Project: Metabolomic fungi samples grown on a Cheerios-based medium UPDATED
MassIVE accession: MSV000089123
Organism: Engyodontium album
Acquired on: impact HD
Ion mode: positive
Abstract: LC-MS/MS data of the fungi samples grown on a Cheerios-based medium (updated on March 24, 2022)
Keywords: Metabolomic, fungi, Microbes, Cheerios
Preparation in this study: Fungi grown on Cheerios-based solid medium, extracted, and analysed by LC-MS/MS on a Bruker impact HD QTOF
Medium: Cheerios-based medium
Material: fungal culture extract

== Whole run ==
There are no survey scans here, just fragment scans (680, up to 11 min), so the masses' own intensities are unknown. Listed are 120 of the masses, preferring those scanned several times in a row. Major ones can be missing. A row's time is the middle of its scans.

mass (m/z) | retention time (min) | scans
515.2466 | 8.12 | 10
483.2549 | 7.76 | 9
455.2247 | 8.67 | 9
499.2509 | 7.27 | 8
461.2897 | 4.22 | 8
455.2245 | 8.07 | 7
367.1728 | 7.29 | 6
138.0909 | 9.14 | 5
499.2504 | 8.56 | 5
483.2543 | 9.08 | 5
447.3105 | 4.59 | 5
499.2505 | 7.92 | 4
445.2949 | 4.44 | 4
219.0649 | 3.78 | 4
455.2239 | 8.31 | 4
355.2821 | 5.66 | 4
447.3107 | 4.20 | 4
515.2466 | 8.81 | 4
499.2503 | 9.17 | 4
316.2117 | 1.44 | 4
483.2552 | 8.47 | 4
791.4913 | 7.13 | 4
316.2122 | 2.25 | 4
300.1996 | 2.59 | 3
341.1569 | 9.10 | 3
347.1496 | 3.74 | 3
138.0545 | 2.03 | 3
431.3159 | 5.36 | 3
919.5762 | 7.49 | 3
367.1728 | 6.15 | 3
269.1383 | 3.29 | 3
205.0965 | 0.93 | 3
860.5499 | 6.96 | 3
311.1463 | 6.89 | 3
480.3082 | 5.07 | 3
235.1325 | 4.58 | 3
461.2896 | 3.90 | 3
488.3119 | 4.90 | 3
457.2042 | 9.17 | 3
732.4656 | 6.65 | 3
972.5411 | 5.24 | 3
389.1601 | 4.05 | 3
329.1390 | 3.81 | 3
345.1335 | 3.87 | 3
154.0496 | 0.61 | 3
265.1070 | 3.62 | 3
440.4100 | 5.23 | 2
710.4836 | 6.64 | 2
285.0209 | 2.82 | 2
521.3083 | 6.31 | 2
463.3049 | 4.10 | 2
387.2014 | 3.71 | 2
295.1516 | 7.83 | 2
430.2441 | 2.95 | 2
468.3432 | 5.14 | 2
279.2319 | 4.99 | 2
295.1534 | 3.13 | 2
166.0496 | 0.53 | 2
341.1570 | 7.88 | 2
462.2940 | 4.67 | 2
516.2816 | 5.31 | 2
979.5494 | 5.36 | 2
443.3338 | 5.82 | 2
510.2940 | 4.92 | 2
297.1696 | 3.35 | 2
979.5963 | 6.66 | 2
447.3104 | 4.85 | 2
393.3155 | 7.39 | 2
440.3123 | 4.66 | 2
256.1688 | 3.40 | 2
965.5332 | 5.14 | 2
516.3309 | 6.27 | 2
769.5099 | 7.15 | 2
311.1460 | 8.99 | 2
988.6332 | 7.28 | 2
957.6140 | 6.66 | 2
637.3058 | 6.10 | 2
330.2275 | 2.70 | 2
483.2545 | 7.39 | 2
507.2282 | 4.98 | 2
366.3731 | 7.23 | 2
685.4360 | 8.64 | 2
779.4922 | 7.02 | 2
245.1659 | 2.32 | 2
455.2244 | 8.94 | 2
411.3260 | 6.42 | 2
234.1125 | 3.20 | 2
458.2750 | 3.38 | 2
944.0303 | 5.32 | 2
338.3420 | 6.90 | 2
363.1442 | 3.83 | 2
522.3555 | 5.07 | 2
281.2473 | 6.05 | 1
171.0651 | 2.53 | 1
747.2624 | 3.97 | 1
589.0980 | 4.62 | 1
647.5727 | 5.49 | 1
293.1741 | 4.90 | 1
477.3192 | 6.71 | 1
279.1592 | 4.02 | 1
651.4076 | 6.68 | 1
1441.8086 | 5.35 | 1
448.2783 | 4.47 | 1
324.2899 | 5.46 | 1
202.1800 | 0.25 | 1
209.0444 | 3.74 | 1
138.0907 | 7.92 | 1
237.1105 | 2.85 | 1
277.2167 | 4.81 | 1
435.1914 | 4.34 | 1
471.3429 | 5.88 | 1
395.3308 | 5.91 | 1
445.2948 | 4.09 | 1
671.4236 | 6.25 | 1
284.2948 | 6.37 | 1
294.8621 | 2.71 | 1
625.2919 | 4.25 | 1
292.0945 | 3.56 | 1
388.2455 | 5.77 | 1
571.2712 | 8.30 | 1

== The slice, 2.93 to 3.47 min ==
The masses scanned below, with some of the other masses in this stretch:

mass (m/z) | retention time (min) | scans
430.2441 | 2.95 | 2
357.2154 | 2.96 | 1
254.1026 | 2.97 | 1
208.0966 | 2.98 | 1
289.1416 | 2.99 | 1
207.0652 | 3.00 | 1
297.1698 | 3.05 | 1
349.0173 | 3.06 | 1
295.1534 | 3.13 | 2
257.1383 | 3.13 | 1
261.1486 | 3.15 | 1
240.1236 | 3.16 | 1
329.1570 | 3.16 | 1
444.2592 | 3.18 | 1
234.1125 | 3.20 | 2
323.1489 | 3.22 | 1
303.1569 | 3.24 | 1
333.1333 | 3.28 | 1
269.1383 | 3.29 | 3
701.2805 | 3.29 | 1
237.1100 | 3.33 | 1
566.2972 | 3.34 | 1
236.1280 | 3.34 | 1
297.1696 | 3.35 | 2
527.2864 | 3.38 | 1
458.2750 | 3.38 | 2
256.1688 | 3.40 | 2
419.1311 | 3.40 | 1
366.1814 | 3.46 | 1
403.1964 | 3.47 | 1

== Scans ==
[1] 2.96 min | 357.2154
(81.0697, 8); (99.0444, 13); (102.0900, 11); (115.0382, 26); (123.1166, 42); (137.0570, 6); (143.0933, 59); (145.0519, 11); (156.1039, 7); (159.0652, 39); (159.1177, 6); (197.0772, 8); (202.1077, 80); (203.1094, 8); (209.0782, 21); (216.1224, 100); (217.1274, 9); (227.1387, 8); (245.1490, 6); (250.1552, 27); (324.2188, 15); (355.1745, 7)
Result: Reads as magnesium adduct ion (MgC17H34N2O2Cl+). Confidence 0.51.

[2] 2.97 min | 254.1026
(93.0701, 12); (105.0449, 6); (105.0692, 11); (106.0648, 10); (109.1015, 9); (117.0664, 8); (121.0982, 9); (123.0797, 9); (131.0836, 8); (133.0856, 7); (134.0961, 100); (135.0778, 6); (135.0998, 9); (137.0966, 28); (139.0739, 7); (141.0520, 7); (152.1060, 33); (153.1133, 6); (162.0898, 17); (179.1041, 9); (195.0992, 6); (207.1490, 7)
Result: Ion formula probably C12H16NO5+. Confidence 0.80.
Peak formulas, by exact mass:
152.1060 = C9H14NO+ (loss of C3H2O4)
139.0739 = C8H11O2+ (loss of C4H5NO3)
137.0966 = C9H13O+ (loss of C3H3NO4)
134.0961 = C9H12N+ (loss of C3H4O5)
133.0856 = C6H13O3+ (loss of C6H3NO2)
109.1015 = C8H13+ (loss of C4H3NO5)
106.0648 = C7H8N+ (loss of C5H8O5)
105.0692 = C8H9+ (loss of C4H7NO5)
93.0701 = C7H9+ (loss of C5H7NO5)

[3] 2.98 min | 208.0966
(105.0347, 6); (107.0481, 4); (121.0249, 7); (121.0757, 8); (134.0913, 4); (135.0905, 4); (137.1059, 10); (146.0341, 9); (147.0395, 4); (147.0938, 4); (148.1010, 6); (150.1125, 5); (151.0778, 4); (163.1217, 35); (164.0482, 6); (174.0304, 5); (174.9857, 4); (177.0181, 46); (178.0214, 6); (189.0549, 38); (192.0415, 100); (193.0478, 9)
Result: Ion formula probably C11H14NO3+. Some main peaks are unassigned, so the spectrum may be mixed.

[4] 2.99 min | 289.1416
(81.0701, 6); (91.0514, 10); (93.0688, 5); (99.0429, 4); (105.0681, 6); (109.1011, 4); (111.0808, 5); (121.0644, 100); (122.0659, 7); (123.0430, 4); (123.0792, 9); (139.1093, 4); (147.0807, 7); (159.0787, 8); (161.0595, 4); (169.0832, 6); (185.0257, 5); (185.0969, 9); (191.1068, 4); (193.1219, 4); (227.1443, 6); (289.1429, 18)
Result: Ion formula probably C15H22NaO4+. Confidence 0.81.
Peak formulas, by exact mass:
289.1429 = C15H22NaO4+ precursor
193.1219 = C12H17O2+ (loss of C3H5NaO2)
191.1068 = C12H15O2+ (loss of C3H7NaO2)
169.0832 = C7H14NaO3+ (loss of C8H8O)
161.0595 = C10H9O2+
147.0807 = C10H11O+ (loss of C5H11NaO3)
139.1093 = C7H16NaO+ (loss of C8H6O3)
121.0644 = C8H9O+ (loss of C7H13NaO3)
111.0808 = C7H11O+ (loss of C8H11NaO3)
109.1011 = C8H13+ (loss of C7H9NaO4)
99.0429 = C5H7O2+ (loss of C10H15NaO2)
93.0688 = C7H9+ (loss of C8H13NaO4)
81.0701 = C6H9+

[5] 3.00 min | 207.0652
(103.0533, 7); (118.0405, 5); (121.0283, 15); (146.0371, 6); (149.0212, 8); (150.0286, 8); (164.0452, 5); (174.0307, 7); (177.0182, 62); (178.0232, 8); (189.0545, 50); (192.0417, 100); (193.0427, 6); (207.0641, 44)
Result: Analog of reticulol (COc1c(O)cc2cc(C)oc(=O)c2c1O); mass difference -15.9949, -O. Ion C11H11O4+, neutral C11H10O4. The link is tentative.
Peak formulas, by exact mass:
207.0641 = C11H11O4+ precursor
192.0417 = C10H8O4+•
189.0545 = C11H9O3+ (loss of H2O)
177.0182 = C9H5O4+ (loss of C2H6)
121.0283 = C7H5O2+ (loss of C4H6O2)

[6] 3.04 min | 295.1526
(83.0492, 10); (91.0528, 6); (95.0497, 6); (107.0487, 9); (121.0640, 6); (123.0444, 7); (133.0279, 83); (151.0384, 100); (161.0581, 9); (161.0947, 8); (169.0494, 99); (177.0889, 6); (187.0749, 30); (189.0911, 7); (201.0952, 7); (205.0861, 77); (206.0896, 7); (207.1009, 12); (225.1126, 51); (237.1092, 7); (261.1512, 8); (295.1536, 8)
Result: Ion formula probably C14H24NaO5+. This ion alone may not settle the call. Confidence 0.69.
Peak formulas, by exact mass:
295.1536 = C14H24NaO5+ precursor
237.1092 = C11H18NaO4+ (loss of C3H6O)
225.1126 = C12H17O4+
207.1009 = C12H15O3+
189.0911 = C12H13O2+
177.0889 = C9H14NaO2+ (loss of C5H10O3)
169.0494 = C8H9O4+
161.0947 = C11H13O+
151.0384 = C8H7O3+
133.0279 = C8H5O2+
121.0640 = C8H9O+
107.0487 = C7H7O+
95.0497 = C6H7O+
83.0492 = C5H7O+

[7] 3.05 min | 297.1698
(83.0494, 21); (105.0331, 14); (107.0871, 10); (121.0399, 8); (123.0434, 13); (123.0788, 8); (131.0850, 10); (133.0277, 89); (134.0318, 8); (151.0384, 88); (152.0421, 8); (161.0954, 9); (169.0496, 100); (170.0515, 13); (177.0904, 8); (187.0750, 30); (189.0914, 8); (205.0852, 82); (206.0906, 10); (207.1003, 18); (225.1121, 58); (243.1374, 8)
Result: Ion formula probably C16H25O5+. This ion alone may not settle the call. Confidence 0.82.
Peak formulas, by exact mass:
243.1374 = C16H19O2+ (loss of 3 H2O)
225.1121 = C12H17O4+ (loss of C4H8O)
207.1003 = C12H15O3+ (loss of C4H10O2)
177.0904 = C11H13O2+ (loss of C5H12O3)
169.0496 = C8H9O4+ (loss of C8H16O)
161.0954 = C11H13O+ (loss of C5H12O4)
151.0384 = C8H7O3+ (loss of C8H18O2)
133.0277 = C8H5O2+
131.0850 = C10H11+ (loss of C6H14O5)
105.0331 = C7H5O+ (loss of C9H20O4)
83.0494 = C5H7O+

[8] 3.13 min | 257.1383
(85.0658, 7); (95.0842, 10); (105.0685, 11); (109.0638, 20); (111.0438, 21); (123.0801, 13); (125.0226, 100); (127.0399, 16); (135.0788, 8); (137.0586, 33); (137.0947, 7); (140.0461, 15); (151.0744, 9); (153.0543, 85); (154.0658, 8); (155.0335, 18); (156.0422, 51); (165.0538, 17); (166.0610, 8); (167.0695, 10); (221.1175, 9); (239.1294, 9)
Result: Ion C13H21O5+, likely [M+H]+ of C13H20O5; structure open. Confidence 0.95.
Chance of each structure for C13H20O5 [M+H]+:
Nodulisporipyrone B, CCCCCC(O)C(O)c1cc(OC)cc(=O)o1, p=0.12
CCCCC(O)CC(O)c1cc(OC)cc(=O)o1 (in silico), p=0.12
Xylapyrone B, COc1cc(C(O)CCCCC(C)O)oc(=O)c1, p=0.08
none of these, p=0.68
Peak formulas, by exact mass:
221.1175 = C13H17O3+ (loss of 2 H2O)
167.0695 = C9H11O3+ (loss of C4H10O2)
155.0335 = C7H7O4+ (loss of C6H14O)
153.0543 = C8H9O3+ (loss of C5H12O2)
151.0744 = C9H11O2+ (loss of C4H10O3)
140.0461 = C7H8O3+•
137.0947 = C9H13O+ (loss of C4H8O4)
137.0586 = C8H9O2+ (loss of C5H12O3)
125.0226 = C6H5O3+ (loss of C7H16O2)
111.0438 = C6H7O2+ (loss of C7H14O3)
109.0638 = C7H9O+ (loss of C6H12O4)

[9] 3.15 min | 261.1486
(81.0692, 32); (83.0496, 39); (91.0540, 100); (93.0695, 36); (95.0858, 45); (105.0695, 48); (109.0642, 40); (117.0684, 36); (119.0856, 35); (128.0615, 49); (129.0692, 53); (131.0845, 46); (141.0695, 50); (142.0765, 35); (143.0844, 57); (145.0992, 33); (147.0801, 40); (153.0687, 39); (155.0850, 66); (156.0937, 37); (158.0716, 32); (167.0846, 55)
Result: Composition C16H21O3+; not identified further. Confidence 1.00.
Peak formulas, by exact mass:
167.0846 = C13H11+
158.0716 = C11H10O+•
156.0937 = C12H12+•
155.0850 = C12H11+ (loss of C4H10O3)
147.0801 = C10H11O+ (loss of C6H10O2)
143.0844 = C11H11+ (loss of C5H10O3)
142.0765 = C11H10+•
141.0695 = C11H9+ (loss of C5H12O3)
131.0845 = C10H11+ (loss of C6H10O3)
129.0692 = C10H9+ (loss of C6H12O3)
128.0615 = C10H8+•
119.0856 = C9H11+ (loss of C7H10O3)
109.0642 = C7H9O+ (loss of C9H12O2)
105.0695 = C8H9+ (loss of C8H12O3)
95.0858 = C7H11+ (loss of C9H10O3)
93.0695 = C7H9+ (loss of C9H12O3)
91.0540 = C7H7+ (loss of C9H14O3)
83.0496 = C5H7O+ (loss of C11H14O2)
81.0692 = C6H9+ (loss of C10H12O3)

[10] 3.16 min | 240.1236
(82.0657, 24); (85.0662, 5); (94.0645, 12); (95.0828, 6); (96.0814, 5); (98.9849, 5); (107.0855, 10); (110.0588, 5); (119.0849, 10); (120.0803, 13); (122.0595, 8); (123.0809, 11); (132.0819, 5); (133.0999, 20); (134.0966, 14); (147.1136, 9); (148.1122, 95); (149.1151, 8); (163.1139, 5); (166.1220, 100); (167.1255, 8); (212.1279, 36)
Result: Ion C12H18NO4+, likely [M+H]+ of C12H17NO4; structure open. Confidence 0.84.
Peak formulas, by exact mass:
212.1279 = C11H18NO3+ (loss of CO)
166.1220 = C10H16NO+ (loss of C2H2O3)
148.1122 = C10H14N+ (loss of C2H4O4)
134.0966 = C9H12N+ (loss of C3H6O4)
133.0999 = C10H13+ (loss of C2H5NO4)
122.0595 = C7H8NO+ (loss of C5H10O3)
120.0803 = C8H10N+ (loss of C4H8O4)
119.0849 = C9H11+ (loss of C3H7NO4)
110.0588 = C6H8NO+ (loss of C6H10O3)
107.0855 = C8H11+ (loss of C4H7NO4)
96.0814 = C6H10N+ (loss of C6H8O4)
94.0645 = C6H8N+ (loss of C6H10O4)
82.0657 = C5H8N+ (loss of C7H10O4)

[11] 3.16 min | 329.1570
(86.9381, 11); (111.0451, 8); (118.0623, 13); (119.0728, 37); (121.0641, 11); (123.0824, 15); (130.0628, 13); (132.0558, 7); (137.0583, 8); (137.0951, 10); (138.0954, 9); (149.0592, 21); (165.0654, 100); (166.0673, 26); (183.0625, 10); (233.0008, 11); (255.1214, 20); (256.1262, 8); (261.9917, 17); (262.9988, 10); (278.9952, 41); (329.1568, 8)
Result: No formula scored well. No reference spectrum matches.

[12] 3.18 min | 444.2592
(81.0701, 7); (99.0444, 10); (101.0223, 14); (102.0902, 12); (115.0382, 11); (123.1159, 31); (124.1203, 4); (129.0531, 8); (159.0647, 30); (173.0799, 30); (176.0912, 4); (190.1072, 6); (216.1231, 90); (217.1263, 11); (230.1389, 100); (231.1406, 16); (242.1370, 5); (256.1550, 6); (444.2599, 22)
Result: Ion formula probably C22H38NO8+. Confidence 0.69.
Chance of each structure for C22H37NO8 [M+H]+:
CCOC(=O)CCC(=O)OCCN1C(C)(C)CC(OC(=O)CCC(=O)OC)CC1(C)C (in silico), p=0.12
none of these, p=0.88
Peak formulas, by exact mass:
444.2599 = C22H38NO8+ precursor
242.1370 = C12H20NO4+
230.1389 = C11H20NO4+
216.1231 = C10H18NO4+
190.1072 = C8H16NO4+
176.0912 = C7H14NO4+
173.0799 = C8H13O4+
159.0647 = C7H11O4+
123.1159 = C9H15+
115.0382 = C5H7O3+
102.0902 = C5H12NO+
101.0223 = C4H5O3+
99.0444 = C5H7O2+
81.0701 = C6H9+

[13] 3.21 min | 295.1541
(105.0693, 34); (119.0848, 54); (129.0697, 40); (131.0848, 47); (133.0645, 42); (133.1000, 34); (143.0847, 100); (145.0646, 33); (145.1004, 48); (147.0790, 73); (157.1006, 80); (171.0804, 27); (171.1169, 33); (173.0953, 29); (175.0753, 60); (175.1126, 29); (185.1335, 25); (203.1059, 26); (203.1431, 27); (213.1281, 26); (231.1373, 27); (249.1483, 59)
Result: Ion C16H23O5+, likely [M+H]+ of C16H22O5; structure open. Confidence 0.81.
Peak formulas, by exact mass:
249.1483 = C15H21O3+ (loss of CH2O2)
231.1373 = C15H19O2+ (loss of CH2O2 + H2O)
203.1431 = C14H19O+ (loss of C2H4O4)
203.1059 = C13H15O2+ (loss of C3H8O3)
175.0753 = C11H11O2+ (loss of C5H12O3)
173.0953 = C12H13O+ (loss of C4H10O4)
171.1169 = C13H15+ (loss of C3H8O5)
157.1006 = C12H13+ (loss of C4H10O5)
147.0790 = C10H11O+ (loss of C6H12O4)
145.1004 = C11H13+ (loss of C5H10O5)
145.0646 = C10H9O+ (loss of C6H14O4)
143.0847 = C11H11+ (loss of C5H12O5)
133.1000 = C10H13+ (loss of C6H10O5)
133.0645 = C9H9O+ (loss of C7H14O4)
131.0848 = C10H11+ (loss of C6H12O5)
129.0697 = C10H9+ (loss of C6H14O5)
119.0848 = C9H11+ (loss of C7H12O5)
105.0693 = C8H9+ (loss of C8H14O5)

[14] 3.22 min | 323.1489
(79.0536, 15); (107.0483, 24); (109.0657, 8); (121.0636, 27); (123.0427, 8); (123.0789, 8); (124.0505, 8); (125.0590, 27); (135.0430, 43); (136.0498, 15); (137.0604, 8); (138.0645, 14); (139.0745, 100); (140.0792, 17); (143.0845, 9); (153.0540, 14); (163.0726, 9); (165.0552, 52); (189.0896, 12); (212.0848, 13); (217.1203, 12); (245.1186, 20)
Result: Ion C17H23O6+, likely [M+H]+ of C17H22O6; structure open. Confidence 0.96.
Chance of each structure for C17H22O6 [M+H]+:
COC1(C)C(O)C(=O)C(C)=C(Oc2cc(C)cc(O)c2C)C1O, p=0.45
Aculeatusquinone C, COC1(C)C(O)C(O)=C(C)C(=O)C1Oc1cc(C)cc(O)c1C, p=0.04
none of these, p=0.51
Peak formulas, by exact mass:
189.0896 = C12H13O2+ (loss of C5H10O4)
153.0540 = C8H9O3+ (loss of C9H14O3)
143.0845 = C11H11+ (loss of C6H12O6)
139.0745 = C8H11O2+ (loss of C9H12O4)
135.0430 = C8H7O2+ (loss of C9H16O4)
125.0590 = C7H9O2+ (loss of C10H14O4)
121.0636 = C8H9O+
107.0483 = C7H7O+
79.0536 = C6H7+

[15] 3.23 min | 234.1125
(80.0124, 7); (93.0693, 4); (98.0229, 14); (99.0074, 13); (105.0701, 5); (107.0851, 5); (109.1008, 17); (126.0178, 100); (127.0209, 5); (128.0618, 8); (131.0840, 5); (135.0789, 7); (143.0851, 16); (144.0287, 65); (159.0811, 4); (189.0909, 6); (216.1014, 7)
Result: Ion C13H16NO3+, likely [M+H]+ of C13H15NO3; structure open. Confidence 0.97.
Chance of each structure for C13H15NO3 [M+H]+:
CC=CC=C(C)C=CC(O)=C1C(=O)CNC1=O (in silico), p=0.15
CC=CC1OC(=C2C(=O)CN=C2O)C=CC1C, p=0.09
none of these, p=0.76
Peak formulas, by exact mass:
216.1014 = C13H14NO2+ (loss of H2O)
189.0909 = C12H13O2+ (loss of CH3NO)
143.0851 = C11H11+ (loss of C2H5NO3)
126.0178 = C5H4NO3+ (loss of C8H12)
109.1008 = C8H13+ (loss of C5H3NO3)
107.0851 = C8H11+ (loss of C5H5NO3)
105.0701 = C8H9+ (loss of C5H7NO3)
99.0074 = C4H3O3+ (loss of C9H13N)
98.0229 = C4H4NO2+ (loss of C9H12O)
93.0693 = C7H9+ (loss of C6H7NO3)
80.0124 = C4H2NO+ (loss of C9H14O2)

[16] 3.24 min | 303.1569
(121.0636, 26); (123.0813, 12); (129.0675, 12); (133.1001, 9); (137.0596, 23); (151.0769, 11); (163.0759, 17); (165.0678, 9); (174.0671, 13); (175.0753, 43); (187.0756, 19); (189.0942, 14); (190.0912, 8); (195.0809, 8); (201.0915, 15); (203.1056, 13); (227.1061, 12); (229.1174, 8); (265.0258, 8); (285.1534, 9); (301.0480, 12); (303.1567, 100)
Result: Ion formula probably C16H24NaO4+.

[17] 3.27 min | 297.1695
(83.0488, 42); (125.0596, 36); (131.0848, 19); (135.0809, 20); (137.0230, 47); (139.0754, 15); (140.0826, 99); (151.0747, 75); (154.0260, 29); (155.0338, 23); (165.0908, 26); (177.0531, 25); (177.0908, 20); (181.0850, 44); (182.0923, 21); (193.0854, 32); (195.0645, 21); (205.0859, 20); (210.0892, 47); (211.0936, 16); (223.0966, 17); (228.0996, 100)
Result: Ion C16H25O5+, likely [M+H]+ of C16H24O5; structure open. Confidence 0.98.
Chance of each structure for C16H24O5 [M+H]+:
Pseudopestalone, CC(C)=CCC1(O)C2=C(CC(O)C1O)C(=O)CC(C)(C)O2, p=0.22
Pestalotheol F, CC1(C)CC(=O)C2=C(CC3CC(C(C)(C)O)OC3C2O)O1, p=0.04
none of these, p=0.74
Peak formulas, by exact mass:
228.0996 = C11H16O5+•
223.0966 = C12H15O4+ (loss of C4H10O)
195.0645 = C10H11O4+ (loss of C6H14O)
193.0854 = C11H13O3+ (loss of C5H12O2)
182.0923 = C10H14O3+•
181.0850 = C10H13O3+ (loss of C6H12O2)
177.0908 = C11H13O2+ (loss of C5H12O3)
165.0908 = C10H13O2+ (loss of C6H12O3)
155.0338 = C7H7O4+ (loss of C9H18O)
154.0260 = C7H6O4+•
151.0747 = C9H11O2+ (loss of C7H14O3)
139.0754 = C8H11O2+ (loss of C8H14O3)
137.0230 = C7H5O3+ (loss of C9H20O2)
135.0809 = C9H11O+ (loss of C7H14O4)
131.0848 = C10H11+ (loss of C6H14O5)
125.0596 = C7H9O2+ (loss of C9H16O3)
83.0488 = C5H7O+

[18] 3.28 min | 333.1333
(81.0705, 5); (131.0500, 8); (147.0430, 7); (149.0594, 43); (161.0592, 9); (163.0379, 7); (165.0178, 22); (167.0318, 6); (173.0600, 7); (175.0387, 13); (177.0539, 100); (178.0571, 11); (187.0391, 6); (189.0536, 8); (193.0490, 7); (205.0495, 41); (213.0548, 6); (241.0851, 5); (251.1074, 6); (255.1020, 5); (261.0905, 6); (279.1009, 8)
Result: Composition C18H21O6+; not identified further. Confidence 0.99.
Peak formulas, by exact mass:
279.1009 = C18H15O3+ (loss of 3 H2O)
261.0905 = C18H13O2+
255.1020 = C16H15O3+ (loss of C2H6O3)
241.0851 = C15H13O3+ (loss of C3H8O3)
213.0548 = C13H9O3+ (loss of C5H12O3)
205.0495 = C11H9O4+ (loss of C7H12O2)
193.0490 = C10H9O4+ (loss of C8H12O2)
189.0536 = C11H9O3+ (loss of C7H12O3)
187.0391 = C11H7O3+ (loss of C7H14O3)
177.0539 = C10H9O3+ (loss of C8H12O3)
175.0387 = C10H7O3+ (loss of C8H14O3)
173.0600 = C11H9O2+ (loss of C7H12O4)
165.0178 = C8H5O4+ (loss of C10H16O2)
163.0379 = C9H7O3+ (loss of C9H14O3)
161.0592 = C10H9O2+ (loss of C8H12O4)
149.0594 = C9H9O2+ (loss of C9H12O4)
147.0430 = C9H7O2+ (loss of C9H14O4)
81.0705 = C6H9+

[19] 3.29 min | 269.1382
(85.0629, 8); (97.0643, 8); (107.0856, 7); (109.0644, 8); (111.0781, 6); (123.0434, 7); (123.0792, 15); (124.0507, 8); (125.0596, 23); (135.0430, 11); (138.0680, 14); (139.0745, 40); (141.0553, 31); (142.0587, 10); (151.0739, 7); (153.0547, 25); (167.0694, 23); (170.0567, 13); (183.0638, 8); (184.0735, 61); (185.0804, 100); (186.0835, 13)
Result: Small ions: 153.0547 C8H9O3+, 125.0596 C7H9O2+, 109.0644 C7H9O+, 107.0856 C8H11+. No formula scored well. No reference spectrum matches.

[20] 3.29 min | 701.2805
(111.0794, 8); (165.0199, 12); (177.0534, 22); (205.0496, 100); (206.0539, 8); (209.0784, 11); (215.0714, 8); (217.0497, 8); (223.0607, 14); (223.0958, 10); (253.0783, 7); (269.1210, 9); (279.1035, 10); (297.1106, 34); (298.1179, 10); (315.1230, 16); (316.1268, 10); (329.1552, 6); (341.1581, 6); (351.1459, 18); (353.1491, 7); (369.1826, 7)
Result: Ranked ion formulas (unconfirmed): C35H40F3N4O8+ 0.81. The first would be C35H39F3N4O8 as [M+H]+. Assuming C35H40F3N4O8+: fragments: 297.1106 C18H17O4+, 209.0784 C9H12F3O2+, 177.0534 C10H9O3+, 111.0794 C7H11O+. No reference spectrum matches.

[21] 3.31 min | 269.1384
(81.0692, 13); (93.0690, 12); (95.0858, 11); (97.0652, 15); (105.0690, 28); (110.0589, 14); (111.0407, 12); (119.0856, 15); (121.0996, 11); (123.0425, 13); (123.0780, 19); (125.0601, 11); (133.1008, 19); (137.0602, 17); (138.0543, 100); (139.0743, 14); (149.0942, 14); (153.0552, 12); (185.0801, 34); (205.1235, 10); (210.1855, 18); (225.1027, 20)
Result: Ion formula probably C14H21O5+. Some main peaks are unassigned, so the spectrum may be mixed.

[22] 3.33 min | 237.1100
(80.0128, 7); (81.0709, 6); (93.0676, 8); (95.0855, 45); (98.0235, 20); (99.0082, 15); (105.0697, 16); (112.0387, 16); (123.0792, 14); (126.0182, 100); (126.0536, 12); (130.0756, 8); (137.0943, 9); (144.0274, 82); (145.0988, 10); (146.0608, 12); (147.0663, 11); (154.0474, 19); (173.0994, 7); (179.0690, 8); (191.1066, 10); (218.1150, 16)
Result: Ion formula probably C11H18NaO4+. The call may need more than this one scan. Some main peaks are unassigned, so the spectrum may be mixed.

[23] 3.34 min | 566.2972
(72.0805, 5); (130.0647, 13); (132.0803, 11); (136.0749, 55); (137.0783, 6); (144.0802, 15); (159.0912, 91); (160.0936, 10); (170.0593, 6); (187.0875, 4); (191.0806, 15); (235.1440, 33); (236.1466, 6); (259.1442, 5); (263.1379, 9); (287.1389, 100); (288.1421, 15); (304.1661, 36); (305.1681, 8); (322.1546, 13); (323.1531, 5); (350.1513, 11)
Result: Ion C30H40N5O6+, likely [M+H]+ of C30H39N5O6; structure open. Confidence 0.99. Class: Polypeptides.
Chance of each structure for C30H39N5O6 [M+H]+:
CC(C)C(N)C(=O)NC(Cc1ccc(O)cc1)C(=O)NC(Cc1c[nH]c2ccccc12)C(=O)NC(C(=O)O)C(C)C (in silico), p=0.19
none of these, p=0.81
Peak formulas, by exact mass:
350.1513 = C22H22O4+•
322.1546 = C19H20N3O2+
287.1389 = C16H19N2O3+
263.1379 = C14H19N2O3+
259.1442 = C15H19N2O2+
235.1440 = C13H19N2O2+
191.0806 = C10H11N2O2+
170.0593 = C11H8NO+
159.0912 = C10H11N2+
144.0802 = C10H10N+
136.0749 = C8H10NO+
132.0803 = C9H10N+
130.0647 = C9H8N+
72.0805 = C4H10N+

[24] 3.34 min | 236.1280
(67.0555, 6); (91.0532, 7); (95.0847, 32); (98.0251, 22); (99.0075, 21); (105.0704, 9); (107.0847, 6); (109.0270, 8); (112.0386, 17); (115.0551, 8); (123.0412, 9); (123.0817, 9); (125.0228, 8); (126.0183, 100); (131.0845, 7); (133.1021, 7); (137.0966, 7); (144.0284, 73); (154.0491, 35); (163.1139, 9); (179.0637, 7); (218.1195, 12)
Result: Composition C13H18NO3+; not identified further. Confidence 0.98.
Peak formulas, by exact mass:
154.0491 = C7H8NO3+ (loss of C6H10)
137.0966 = C9H13O+ (loss of C4H5NO2)
131.0845 = C10H11+ (loss of C3H7NO3)
126.0183 = C5H4NO3+ (loss of C8H14)
125.0228 = C6H5O3+ (loss of C7H13N)
112.0386 = C5H6NO2+ (loss of C8H12O)
107.0847 = C8H11+ (loss of C5H7NO3)
105.0704 = C8H9+ (loss of C5H9NO3)
99.0075 = C4H3O3+ (loss of C9H15N)
95.0847 = C7H11+ (loss of C6H7NO3)
91.0532 = C7H7+ (loss of C6H11NO3)

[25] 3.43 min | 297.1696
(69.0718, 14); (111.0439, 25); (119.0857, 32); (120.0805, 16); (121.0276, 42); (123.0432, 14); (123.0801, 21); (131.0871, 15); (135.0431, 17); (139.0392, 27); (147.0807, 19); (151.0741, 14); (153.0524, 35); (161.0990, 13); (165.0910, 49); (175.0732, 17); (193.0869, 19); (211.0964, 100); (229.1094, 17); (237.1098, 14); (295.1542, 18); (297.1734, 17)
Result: Ranked ion formulas (unconfirmed): C16H25O5+ 0.71. The first would be C16H24O5 as [M+H]+. Assuming C16H25O5+: assigned product ions: 211.0964 C11H15O4+, 165.0910 C10H13O2+, 151.0741 C9H11O2+, 147.0807 C10H11O+, 139.0392 C7H7O3+, 135.0431 C8H7O2+, 121.0276 C7H5O2+, 119.0857 C9H11+, 111.0439 C6H7O2+. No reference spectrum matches.

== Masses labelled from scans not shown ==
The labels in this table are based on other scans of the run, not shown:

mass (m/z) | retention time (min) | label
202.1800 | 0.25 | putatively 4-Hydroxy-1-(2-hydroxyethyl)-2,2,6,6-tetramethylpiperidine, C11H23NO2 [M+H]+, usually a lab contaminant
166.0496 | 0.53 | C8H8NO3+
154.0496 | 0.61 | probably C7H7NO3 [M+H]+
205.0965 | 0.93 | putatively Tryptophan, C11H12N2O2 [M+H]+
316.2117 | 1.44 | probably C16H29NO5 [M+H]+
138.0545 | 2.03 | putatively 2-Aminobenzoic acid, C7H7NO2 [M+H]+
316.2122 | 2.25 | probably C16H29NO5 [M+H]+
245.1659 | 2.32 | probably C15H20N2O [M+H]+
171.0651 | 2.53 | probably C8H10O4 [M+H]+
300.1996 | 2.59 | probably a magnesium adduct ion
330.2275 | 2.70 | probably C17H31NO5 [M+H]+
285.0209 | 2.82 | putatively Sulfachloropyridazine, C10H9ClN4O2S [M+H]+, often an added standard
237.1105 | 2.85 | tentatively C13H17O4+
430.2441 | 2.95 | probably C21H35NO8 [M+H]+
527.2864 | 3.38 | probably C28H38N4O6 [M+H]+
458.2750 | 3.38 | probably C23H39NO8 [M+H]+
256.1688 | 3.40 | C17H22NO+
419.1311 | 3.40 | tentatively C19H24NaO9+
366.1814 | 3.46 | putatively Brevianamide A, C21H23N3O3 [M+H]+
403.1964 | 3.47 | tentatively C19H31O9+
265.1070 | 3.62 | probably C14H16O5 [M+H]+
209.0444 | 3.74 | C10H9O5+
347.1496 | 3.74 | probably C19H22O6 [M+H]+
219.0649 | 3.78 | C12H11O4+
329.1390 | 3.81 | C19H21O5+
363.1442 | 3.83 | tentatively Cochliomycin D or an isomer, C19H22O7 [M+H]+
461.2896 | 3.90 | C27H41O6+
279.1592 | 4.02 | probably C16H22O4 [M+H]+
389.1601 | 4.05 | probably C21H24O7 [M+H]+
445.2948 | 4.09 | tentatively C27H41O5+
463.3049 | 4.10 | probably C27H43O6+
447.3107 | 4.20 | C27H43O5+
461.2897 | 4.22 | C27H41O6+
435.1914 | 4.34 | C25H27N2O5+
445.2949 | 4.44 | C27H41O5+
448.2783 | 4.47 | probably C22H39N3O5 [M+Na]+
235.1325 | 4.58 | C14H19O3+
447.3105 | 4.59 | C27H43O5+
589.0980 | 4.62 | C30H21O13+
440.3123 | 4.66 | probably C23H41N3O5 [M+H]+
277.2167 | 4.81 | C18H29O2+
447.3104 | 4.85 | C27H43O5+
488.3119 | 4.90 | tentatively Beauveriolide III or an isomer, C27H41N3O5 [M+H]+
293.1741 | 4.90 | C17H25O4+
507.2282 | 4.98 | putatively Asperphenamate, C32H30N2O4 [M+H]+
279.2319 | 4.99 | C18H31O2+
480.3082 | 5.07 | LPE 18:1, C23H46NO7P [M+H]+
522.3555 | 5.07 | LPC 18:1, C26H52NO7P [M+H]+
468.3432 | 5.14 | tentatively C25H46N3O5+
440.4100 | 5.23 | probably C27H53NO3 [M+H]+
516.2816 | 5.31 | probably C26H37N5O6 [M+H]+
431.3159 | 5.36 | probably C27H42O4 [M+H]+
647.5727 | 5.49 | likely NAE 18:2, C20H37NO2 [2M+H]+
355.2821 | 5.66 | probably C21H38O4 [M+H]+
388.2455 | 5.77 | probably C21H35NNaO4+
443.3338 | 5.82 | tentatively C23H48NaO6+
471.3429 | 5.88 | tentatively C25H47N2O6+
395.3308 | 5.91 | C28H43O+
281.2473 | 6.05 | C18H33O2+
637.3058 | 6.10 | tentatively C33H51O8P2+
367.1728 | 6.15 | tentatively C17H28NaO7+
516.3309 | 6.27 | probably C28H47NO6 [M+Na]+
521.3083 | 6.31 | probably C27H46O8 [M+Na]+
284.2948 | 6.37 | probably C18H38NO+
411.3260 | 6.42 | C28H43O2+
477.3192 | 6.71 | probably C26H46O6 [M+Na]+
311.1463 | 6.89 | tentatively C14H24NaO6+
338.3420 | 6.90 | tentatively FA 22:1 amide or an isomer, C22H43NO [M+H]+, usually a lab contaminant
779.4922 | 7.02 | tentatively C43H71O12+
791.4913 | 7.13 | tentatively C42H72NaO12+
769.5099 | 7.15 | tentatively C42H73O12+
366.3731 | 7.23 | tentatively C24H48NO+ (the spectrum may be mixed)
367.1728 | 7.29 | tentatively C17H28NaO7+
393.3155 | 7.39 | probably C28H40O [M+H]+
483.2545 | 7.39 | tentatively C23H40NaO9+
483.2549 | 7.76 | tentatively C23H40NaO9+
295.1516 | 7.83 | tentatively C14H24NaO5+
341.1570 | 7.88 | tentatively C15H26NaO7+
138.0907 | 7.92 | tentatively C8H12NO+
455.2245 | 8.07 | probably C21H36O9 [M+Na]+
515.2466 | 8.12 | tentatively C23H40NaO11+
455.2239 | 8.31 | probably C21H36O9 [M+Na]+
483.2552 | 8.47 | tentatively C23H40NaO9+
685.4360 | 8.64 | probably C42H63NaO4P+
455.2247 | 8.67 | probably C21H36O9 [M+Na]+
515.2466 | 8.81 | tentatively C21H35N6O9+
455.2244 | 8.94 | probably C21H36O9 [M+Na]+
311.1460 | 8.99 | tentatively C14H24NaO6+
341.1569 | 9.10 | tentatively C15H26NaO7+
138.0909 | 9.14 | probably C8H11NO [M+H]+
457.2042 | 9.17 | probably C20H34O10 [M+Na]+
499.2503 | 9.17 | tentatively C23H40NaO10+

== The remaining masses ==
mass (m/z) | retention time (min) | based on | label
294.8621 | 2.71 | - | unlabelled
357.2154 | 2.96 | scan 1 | probably a magnesium adduct ion
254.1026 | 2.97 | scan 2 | tentatively C12H16NO5+
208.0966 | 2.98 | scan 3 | tentatively C11H14NO3+ (the spectrum may be mixed)
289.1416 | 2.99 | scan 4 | tentatively C15H22NaO4+
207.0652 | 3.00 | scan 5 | C11H11O4+
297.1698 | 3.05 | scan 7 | tentatively C16H25O5+
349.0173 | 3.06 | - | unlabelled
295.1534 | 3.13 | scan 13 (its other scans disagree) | probably C16H22O5 [M+H]+
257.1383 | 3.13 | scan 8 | probably C13H20O5 [M+H]+
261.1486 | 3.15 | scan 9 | C16H21O3+
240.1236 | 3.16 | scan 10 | probably C12H17NO4 [M+H]+
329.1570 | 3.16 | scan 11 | unlabelled
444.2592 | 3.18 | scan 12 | tentatively C22H38NO8+
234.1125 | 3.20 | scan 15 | probably C13H15NO3 [M+H]+
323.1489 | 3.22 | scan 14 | probably C17H22O6 [M+H]+
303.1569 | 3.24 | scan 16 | tentatively C16H24NaO4+
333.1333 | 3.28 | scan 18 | C18H21O6+
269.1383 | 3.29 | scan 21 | tentatively C14H21O5+ (the spectrum may be mixed)
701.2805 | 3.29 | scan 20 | unlabelled
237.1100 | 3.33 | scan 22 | tentatively C11H18NaO4+ (the spectrum may be mixed)
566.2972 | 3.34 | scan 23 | probably C30H39N5O6 [M+H]+
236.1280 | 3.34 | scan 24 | C13H18NO3+
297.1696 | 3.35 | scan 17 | probably C16H24O5 [M+H]+
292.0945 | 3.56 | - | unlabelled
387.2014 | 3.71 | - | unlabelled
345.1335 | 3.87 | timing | probably [M+H-H2O]+ of the molecule that gives 363.1442 (tentatively Cochliomycin D or an isomer)
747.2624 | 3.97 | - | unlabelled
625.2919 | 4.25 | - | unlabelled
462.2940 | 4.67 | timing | probably [M+Na]+ of the molecule that gives 440.3123 (C23H41N3O5)
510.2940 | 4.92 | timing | probably [M+Na]+ of the molecule that gives 488.3119 (tentatively Beauveriolide III or an isomer)
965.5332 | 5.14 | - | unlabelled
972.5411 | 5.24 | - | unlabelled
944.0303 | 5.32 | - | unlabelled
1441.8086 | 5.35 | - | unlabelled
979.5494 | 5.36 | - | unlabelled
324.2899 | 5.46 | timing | probably [M+H]+ of the molecule that gives 647.5727 (likely NAE 18:2)
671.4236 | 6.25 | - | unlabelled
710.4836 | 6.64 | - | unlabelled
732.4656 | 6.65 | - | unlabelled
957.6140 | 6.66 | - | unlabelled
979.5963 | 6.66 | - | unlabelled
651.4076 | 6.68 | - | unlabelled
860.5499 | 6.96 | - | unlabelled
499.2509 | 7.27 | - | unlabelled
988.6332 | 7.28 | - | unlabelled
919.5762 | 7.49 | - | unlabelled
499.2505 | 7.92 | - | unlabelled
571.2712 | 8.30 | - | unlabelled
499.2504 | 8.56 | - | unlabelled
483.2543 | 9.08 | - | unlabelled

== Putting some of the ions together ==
- At 3.83 min, 2 masses probably come from one molecule, tentatively Cochliomycin D or an isomer (C19H22O7): 363.1442 [M+H]+ and 345.1335 [M+H-H2O]+.
- At 4.66 min, 2 masses probably come from one molecule, C23H41N3O5: 440.3123 [M+H]+ and 462.2940 [M+Na]+.
- At 4.90 min, 2 masses probably come from one molecule, tentatively Beauveriolide III or an isomer (C27H41N3O5): 488.3119 [M+H]+ and 510.2940 [M+Na]+.
- At 5.49 min, 2 masses probably come from one molecule, likely NAE 18:2 (C20H37NO2): 647.5727 [2M+H]+ and 324.2899 [M+H]+.